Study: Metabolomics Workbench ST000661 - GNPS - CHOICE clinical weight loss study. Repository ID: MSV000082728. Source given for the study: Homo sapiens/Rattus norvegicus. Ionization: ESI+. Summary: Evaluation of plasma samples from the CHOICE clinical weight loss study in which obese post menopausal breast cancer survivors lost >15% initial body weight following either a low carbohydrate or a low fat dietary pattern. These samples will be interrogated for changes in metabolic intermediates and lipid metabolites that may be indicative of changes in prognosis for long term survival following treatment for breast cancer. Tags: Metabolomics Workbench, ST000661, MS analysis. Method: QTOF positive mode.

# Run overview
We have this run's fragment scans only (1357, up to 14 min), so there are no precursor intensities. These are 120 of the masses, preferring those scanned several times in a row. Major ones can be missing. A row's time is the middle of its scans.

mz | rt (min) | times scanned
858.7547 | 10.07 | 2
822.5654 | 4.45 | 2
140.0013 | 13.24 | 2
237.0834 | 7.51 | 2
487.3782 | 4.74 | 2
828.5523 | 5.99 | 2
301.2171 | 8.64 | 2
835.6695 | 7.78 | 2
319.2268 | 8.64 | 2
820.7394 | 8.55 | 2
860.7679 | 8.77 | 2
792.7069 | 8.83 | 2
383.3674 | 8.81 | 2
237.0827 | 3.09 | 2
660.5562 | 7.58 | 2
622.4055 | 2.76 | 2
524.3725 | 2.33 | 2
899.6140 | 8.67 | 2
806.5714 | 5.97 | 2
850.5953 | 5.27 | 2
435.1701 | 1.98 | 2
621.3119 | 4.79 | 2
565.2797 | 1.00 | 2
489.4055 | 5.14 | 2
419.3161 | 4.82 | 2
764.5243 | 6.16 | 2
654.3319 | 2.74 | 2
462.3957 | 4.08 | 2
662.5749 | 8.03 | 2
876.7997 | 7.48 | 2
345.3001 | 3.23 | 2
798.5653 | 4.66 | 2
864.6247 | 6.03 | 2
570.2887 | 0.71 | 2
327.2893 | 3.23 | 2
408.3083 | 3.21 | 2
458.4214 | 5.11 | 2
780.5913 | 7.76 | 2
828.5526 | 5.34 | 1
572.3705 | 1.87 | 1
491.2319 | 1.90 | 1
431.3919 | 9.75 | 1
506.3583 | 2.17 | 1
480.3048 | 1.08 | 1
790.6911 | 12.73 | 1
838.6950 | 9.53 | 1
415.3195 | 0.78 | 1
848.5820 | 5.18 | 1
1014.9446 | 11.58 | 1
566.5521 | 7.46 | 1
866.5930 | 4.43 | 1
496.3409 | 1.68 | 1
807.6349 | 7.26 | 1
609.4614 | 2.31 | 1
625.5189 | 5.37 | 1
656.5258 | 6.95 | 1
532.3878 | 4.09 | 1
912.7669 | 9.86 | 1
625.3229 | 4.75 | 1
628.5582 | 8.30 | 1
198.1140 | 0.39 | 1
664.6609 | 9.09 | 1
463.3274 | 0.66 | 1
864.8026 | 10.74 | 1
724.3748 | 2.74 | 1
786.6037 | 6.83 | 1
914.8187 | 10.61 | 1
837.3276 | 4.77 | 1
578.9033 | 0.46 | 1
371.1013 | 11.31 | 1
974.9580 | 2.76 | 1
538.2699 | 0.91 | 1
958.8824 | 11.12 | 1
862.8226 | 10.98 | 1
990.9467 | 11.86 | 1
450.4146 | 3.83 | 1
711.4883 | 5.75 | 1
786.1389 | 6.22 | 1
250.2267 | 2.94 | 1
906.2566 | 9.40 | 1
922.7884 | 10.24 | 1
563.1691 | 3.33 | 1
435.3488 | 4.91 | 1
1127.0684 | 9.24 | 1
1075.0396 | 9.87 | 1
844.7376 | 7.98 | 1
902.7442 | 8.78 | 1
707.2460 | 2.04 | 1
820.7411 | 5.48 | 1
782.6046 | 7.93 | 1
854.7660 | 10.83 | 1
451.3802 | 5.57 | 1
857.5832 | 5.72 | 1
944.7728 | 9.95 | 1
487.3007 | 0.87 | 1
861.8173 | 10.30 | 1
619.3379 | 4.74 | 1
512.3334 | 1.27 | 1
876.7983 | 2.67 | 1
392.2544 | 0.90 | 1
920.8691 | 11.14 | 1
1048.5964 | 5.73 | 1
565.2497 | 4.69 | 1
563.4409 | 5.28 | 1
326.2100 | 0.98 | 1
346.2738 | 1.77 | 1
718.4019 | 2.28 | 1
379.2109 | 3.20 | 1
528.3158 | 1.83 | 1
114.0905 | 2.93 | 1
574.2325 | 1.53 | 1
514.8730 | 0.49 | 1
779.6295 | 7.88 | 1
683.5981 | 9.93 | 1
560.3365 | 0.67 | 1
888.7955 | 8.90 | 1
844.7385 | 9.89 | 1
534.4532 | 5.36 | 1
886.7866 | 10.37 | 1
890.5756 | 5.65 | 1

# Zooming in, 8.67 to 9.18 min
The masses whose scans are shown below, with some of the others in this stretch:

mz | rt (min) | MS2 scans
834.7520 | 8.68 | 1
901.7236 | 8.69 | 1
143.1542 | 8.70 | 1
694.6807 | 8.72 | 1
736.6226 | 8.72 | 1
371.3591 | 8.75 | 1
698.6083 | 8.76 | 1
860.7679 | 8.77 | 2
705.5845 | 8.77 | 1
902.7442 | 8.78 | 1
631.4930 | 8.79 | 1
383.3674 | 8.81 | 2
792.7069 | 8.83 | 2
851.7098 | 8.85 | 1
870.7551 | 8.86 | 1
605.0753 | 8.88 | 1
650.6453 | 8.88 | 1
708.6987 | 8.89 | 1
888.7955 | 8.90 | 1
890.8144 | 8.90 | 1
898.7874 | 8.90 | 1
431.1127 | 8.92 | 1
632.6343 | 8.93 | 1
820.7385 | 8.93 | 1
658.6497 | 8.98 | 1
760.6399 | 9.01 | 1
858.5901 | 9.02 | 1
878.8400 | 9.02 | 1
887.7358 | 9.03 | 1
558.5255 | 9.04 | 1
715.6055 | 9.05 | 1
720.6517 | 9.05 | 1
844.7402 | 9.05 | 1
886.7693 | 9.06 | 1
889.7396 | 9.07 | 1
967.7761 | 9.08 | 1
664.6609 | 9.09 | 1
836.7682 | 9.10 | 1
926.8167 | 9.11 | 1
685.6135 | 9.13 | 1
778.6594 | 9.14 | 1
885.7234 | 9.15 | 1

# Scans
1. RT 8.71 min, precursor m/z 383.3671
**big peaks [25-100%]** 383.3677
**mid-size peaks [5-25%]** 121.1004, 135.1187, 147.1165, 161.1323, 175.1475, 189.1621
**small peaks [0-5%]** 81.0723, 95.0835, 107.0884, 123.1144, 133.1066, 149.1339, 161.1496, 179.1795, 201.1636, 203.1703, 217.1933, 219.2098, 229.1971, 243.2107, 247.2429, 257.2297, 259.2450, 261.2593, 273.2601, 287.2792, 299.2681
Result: Best ion formula, uncertain: C28H47+. A better scan would help confirm this.

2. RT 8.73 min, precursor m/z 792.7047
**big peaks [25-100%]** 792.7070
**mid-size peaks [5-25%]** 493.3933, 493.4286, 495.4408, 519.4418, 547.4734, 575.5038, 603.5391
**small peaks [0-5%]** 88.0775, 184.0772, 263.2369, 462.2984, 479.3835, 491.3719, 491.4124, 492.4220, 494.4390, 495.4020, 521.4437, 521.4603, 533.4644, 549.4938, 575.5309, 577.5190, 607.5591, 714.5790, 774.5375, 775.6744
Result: Lipid: TG 46:2 (C49H90O6, [M+NH4]+).
Fragment ions: 184.0772 C12H10NO+ | 491.4124 C31H55O4+ | 493.3933 C30H53O5+ | 493.4286 C31H57O4+ | 495.4408 C31H59O4+ | 519.4418 C33H59O4+ | 521.4603 C33H61O4+ | 547.4734 C35H63O4+ | 575.5038 C37H67O4+ | 577.5190 C37H69O4+ | 603.5391 C39H71O4+ | 792.7070 C49H94NO6+ (precursor)

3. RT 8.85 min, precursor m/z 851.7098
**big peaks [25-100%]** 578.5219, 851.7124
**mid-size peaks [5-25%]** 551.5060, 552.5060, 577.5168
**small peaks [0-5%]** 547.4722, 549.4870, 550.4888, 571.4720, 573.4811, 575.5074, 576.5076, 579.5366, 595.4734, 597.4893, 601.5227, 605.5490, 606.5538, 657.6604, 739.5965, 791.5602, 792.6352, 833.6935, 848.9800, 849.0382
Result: Composition C53H96NaO6+; not identified further. Another ion of the same compound would help confirm this.

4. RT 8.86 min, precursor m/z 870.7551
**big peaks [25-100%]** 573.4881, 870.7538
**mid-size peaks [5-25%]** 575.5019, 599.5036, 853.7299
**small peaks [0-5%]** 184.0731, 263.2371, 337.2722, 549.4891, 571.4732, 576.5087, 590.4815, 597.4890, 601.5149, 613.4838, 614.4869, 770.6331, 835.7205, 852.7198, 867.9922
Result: Lipid: TG 52:5 (C55H96O6, [M+NH4]+).
Fragment ions: 549.4891 C35H65O4+ | 571.4732 C37H63O4+ | 573.4881 C37H65O4+ | 575.5019 C37H67O4+ | 597.4890 C39H65O4+ | 599.5036 C39H67O4+ | 853.7299 C55H97O6+ (NH3 lost) | 870.7538 C55H100NO6+ (precursor)

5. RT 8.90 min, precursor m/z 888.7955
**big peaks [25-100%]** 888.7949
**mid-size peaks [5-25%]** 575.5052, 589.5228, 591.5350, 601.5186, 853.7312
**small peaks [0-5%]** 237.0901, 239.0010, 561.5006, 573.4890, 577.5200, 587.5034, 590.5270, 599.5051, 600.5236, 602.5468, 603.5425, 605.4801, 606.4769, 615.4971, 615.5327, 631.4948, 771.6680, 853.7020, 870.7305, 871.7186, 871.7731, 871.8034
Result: The ion is best explained as C56H106NO6+.
Fragment ions: 573.4890 C37H65O4+ | 575.5052 C37H67O4+ | 577.5200 C37H69O4+ | 587.5034 C38H67O4+ | 589.5228 C38H69O4+ | 591.5350 C38H71O4+ | 600.5236 C35H70NO6+ | 601.5186 C39H69O4+ | 605.4801 C37H65O6+ | 606.4769 C36H64NO6+ | 615.5327 C40H71O4+ | 871.7731 C56H103O6+ (NH3 lost) | 888.7949 C56H106NO6+ (precursor)

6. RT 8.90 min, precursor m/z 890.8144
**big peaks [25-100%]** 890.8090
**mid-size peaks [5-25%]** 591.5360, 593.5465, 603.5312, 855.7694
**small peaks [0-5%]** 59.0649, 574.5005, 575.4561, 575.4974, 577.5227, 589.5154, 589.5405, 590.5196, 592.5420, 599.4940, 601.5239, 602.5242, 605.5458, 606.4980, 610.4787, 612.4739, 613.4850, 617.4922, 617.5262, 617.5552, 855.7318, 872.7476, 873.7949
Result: Best ion formula, uncertain: C56H106NO6+. What was isolated is the M+2 isotope of that ion.

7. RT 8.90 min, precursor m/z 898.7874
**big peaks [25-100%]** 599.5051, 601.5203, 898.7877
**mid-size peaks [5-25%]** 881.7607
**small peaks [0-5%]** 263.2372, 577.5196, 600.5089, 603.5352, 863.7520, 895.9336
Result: Lipid: TG 54:5 (C57H100O6, [M+NH4]+).
Fragment ions: 599.5051 C39H67O4+ | 601.5203 C39H69O4+ | 881.7607 C57H101O6+ (NH3 lost) | 898.7877 C57H104NO6+ (precursor)

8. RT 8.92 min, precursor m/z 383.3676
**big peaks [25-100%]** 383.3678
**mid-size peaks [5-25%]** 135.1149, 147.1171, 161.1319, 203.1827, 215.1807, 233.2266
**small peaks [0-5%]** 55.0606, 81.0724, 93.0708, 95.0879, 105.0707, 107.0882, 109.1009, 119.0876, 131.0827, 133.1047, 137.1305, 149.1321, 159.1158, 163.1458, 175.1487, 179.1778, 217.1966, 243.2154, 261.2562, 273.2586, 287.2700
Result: Composition C28H47+; not identified further. Class: Steroids and steroid derivatives.
Fragment ions: 93.0708 C7H9+ | 105.0707 C8H9+ | 109.1009 C8H13+ | 147.1171 C11H15+ | 149.1321 C11H17+ | 161.1319 C12H17+ | 175.1487 C13H19+ | 215.1807 C16H23+ | 217.1966 C16H25+ | 233.2266 C17H29+ | 273.2586 C20H33+ | 383.3678 C28H47+ (precursor)

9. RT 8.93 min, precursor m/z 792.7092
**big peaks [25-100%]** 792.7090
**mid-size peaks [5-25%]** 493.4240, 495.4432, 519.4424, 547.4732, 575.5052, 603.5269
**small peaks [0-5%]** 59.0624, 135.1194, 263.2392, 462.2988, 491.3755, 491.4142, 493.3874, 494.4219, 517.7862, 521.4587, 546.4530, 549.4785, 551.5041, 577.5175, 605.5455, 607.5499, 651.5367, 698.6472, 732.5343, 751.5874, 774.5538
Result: Composition C49H94NO6+; not identified further. Class: Glycerolipids.
Fragment ions: 263.2392 C18H31O+ | 491.4142 C31H55O4+ | 493.3874 C30H53O5+ | 493.4240 C31H57O4+ | 494.4219 C30H56NO4+ | 495.4432 C31H59O4+ | 519.4424 C33H59O4+ | 521.4587 C33H61O4+ | 547.4732 C35H63O4+ | 575.5052 C37H67O4+ | 577.5175 C37H69O4+ | 603.5269 C38H69NO4+• | 792.7090 C49H94NO6+ (precursor)

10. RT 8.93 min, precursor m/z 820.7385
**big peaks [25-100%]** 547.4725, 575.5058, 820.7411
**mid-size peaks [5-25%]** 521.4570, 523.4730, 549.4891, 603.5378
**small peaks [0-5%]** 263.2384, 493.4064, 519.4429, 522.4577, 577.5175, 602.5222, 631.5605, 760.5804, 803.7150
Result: Level 3: TG 48:2 | C51H94O6 | [M+NH4]+.
Fragment ions: 263.2384 C18H31O+ | 519.4429 C33H59O4+ | 521.4570 C33H61O4+ | 523.4730 C33H63O4+ | 547.4725 C35H63O4+ | 549.4891 C35H65O4+ | 575.5058 C37H67O4+ | 577.5175 C37H69O4+ | 603.5378 C39H71O4+ | 803.7150 C51H95O6+ (NH3 lost) | 820.7411 C51H98NO6+ (precursor)

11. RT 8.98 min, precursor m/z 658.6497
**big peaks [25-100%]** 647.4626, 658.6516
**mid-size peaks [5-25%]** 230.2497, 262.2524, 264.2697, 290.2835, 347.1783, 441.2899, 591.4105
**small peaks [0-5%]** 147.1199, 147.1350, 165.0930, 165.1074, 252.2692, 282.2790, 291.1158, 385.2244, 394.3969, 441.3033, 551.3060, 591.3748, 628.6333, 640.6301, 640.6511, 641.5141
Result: Best ion formula, uncertain: C44H84NO2+. A better scan would help confirm this.

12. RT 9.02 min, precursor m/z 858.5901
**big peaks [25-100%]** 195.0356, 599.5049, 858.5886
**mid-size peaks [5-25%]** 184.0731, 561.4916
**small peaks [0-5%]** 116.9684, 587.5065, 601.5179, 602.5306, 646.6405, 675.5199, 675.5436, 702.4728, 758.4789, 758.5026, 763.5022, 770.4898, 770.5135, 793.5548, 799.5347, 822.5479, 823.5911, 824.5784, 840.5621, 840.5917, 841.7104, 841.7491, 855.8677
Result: Best ion formula, uncertain: C46H85NO11P+. A better scan would help confirm this.
Fragment ions: 184.0731 C5H15NO4P+ | 561.4916 C36H65O4+ | 599.5049 C39H67O4+ | 601.5179 C39H69O4+ | 758.5026 C40H73NO10P+ | 858.5886 C46H85NO11P+ (precursor)

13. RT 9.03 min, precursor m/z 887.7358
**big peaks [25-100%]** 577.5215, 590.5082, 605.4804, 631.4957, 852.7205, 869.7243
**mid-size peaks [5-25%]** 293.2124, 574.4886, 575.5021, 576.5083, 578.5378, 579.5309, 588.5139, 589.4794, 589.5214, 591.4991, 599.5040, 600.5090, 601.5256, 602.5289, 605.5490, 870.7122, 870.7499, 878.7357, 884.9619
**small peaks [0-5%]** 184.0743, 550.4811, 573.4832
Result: Best ion formula, uncertain: C55H99O8+. Another ion of the same compound would help confirm this.
Fragment ions: 293.2124 C18H29O3+ | 575.5021 C37H67O4+ | 577.5215 C37H69O4+ | 588.5139 C38H68O4+• | 589.5214 C38H69O4+ | 591.4991 C37H67O5+ | 599.5040 C39H67O4+ | 600.5090 C39H68O4+• | 605.4804 C37H65O6+ | 605.5490 C39H73O4+ | 631.4957 C39H67O6+ | 852.7205 C55H96O6+• | 869.7243 C55H97O7+ (H2O lost)

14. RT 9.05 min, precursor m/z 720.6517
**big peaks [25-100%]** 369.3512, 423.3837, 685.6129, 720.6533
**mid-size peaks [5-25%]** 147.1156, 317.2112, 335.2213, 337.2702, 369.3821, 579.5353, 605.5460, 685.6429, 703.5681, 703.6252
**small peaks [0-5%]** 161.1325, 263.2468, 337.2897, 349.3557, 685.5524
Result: Likely formula C45H82O5 ([M+NH4]+, ion C45H86NO5+).
Fragment ions: 317.2112 C20H29O3+ | 335.2213 C20H31O4+ | 337.2897 C25H37+ | 369.3512 C27H45+ | 423.3837 C27H51O3+ | 579.5353 C37H71O4+ | 685.6129 C45H81O4+ (H2O + NH3 lost) | 685.6429 C45H83NO3+• | 703.6252 C45H83O5+ (NH3 lost) | 720.6533 C45H86NO5+ (precursor)

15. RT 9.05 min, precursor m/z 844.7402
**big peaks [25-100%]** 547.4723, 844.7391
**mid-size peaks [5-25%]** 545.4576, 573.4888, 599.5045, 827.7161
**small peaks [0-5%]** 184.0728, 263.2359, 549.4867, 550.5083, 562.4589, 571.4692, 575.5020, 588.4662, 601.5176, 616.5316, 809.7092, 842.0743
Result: Lipid: TG 50:4 (C53H94O6, [M+NH4]+). Sum composition; the individual chains are not resolved.
Fragment ions: 545.4576 C35H61O4+ | 547.4723 C35H63O4+ | 549.4867 C35H65O4+ | 573.4888 C37H65O4+ | 599.5045 C39H67O4+ | 601.5176 C39H69O4+ | 827.7161 C53H95O6+ (NH3 lost) | 844.7391 C53H98NO6+ (precursor)

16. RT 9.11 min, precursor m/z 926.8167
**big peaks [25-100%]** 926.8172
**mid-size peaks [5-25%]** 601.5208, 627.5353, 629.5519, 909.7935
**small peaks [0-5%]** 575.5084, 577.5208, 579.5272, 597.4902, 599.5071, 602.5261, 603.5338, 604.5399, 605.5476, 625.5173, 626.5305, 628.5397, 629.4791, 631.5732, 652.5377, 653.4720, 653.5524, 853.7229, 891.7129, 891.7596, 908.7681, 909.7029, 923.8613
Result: Composition C59H108NO6+; not identified further. Class: Glycerolipids.
Fragment ions: 575.5084 C37H67O4+ | 577.5208 C37H69O4+ | 597.4902 C39H65O4+ | 599.5071 C39H67O4+ | 601.5208 C39H69O4+ | 603.5338 C39H71O4+ | 625.5173 C41H69O4+ | 627.5353 C41H71O4+ | 629.4791 C39H65O6+ | 629.5519 C41H73O4+ | 653.5524 C43H73O4+ | 909.7935 C59H105O6+ (NH3 lost) | 926.8172 C59H108NO6+ (precursor)

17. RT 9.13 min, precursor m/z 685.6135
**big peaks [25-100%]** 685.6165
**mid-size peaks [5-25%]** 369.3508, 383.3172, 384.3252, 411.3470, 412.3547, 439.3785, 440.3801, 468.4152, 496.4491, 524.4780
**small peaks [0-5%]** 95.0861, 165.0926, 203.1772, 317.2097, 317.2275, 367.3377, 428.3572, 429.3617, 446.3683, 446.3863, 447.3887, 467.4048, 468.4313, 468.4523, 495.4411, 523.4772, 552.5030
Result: Fragments with one fitting formula: 165.0926 C10H13O2+, 95.0861 C7H11+. Formula: undetermined. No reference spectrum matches.

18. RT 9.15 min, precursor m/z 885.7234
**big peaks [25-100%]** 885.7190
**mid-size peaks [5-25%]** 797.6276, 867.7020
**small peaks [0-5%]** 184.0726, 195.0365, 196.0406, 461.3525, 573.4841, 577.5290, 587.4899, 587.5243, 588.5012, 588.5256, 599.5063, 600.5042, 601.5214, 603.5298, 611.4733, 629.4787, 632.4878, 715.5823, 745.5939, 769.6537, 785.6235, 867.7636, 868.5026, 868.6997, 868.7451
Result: Best ion formula, uncertain: C55H97O8+. Another ion of the same compound would help confirm this.

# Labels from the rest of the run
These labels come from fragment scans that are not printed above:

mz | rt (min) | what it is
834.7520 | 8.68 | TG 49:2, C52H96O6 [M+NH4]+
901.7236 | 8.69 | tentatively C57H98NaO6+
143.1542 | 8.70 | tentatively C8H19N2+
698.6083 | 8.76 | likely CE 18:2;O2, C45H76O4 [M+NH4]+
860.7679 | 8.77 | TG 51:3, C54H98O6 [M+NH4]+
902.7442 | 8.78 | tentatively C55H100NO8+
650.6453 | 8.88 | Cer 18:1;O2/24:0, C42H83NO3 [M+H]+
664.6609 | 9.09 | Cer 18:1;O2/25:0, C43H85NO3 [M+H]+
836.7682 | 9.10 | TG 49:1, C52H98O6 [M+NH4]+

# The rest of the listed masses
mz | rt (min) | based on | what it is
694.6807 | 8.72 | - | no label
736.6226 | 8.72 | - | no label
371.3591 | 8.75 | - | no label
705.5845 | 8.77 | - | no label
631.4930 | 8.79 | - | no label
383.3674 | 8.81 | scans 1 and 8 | tentatively C28H47+
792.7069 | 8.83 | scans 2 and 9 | TG 46:2, C49H90O6 [M+NH4]+
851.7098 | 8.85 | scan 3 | probably C53H96NaO6+
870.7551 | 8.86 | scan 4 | TG 52:5, C55H96O6 [M+NH4]+
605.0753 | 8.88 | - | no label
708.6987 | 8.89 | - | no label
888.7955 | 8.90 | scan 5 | C56H106NO6+
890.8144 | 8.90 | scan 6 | perhaps an isotope peak of C56H106NO6+
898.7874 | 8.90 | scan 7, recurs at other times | TG 54:5, C57H100O6 [M+NH4]+ (perhaps background, or a peak's tail)
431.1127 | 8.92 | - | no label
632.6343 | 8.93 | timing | probably [M+H-H2O]+ of the molecule that gives 650.6453 (Cer 18:1;O2/24:0)
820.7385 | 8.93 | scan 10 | TG 48:2, C51H94O6 [M+NH4]+
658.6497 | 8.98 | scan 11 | tentatively C44H84NO2+
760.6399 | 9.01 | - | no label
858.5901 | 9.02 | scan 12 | tentatively C46H85NO11P+
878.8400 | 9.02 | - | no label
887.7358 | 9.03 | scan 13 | tentatively C55H99O8+
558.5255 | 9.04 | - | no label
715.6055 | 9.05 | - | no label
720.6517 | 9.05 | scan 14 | probably C45H82O5 [M+NH4]+
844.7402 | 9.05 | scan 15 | TG 50:4, C53H94O6 [M+NH4]+
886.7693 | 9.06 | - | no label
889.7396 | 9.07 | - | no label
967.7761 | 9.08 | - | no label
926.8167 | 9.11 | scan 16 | C59H108NO6+
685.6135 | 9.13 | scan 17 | no label
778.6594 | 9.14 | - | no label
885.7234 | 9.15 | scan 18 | tentatively C55H97O8+

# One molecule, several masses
- At 8.88 min, 2 masses probably come from one molecule, Cer 18:1;O2/24:0 (C42H83NO3): 650.6453 [M+H]+ and 632.6343 [M+H-H2O]+.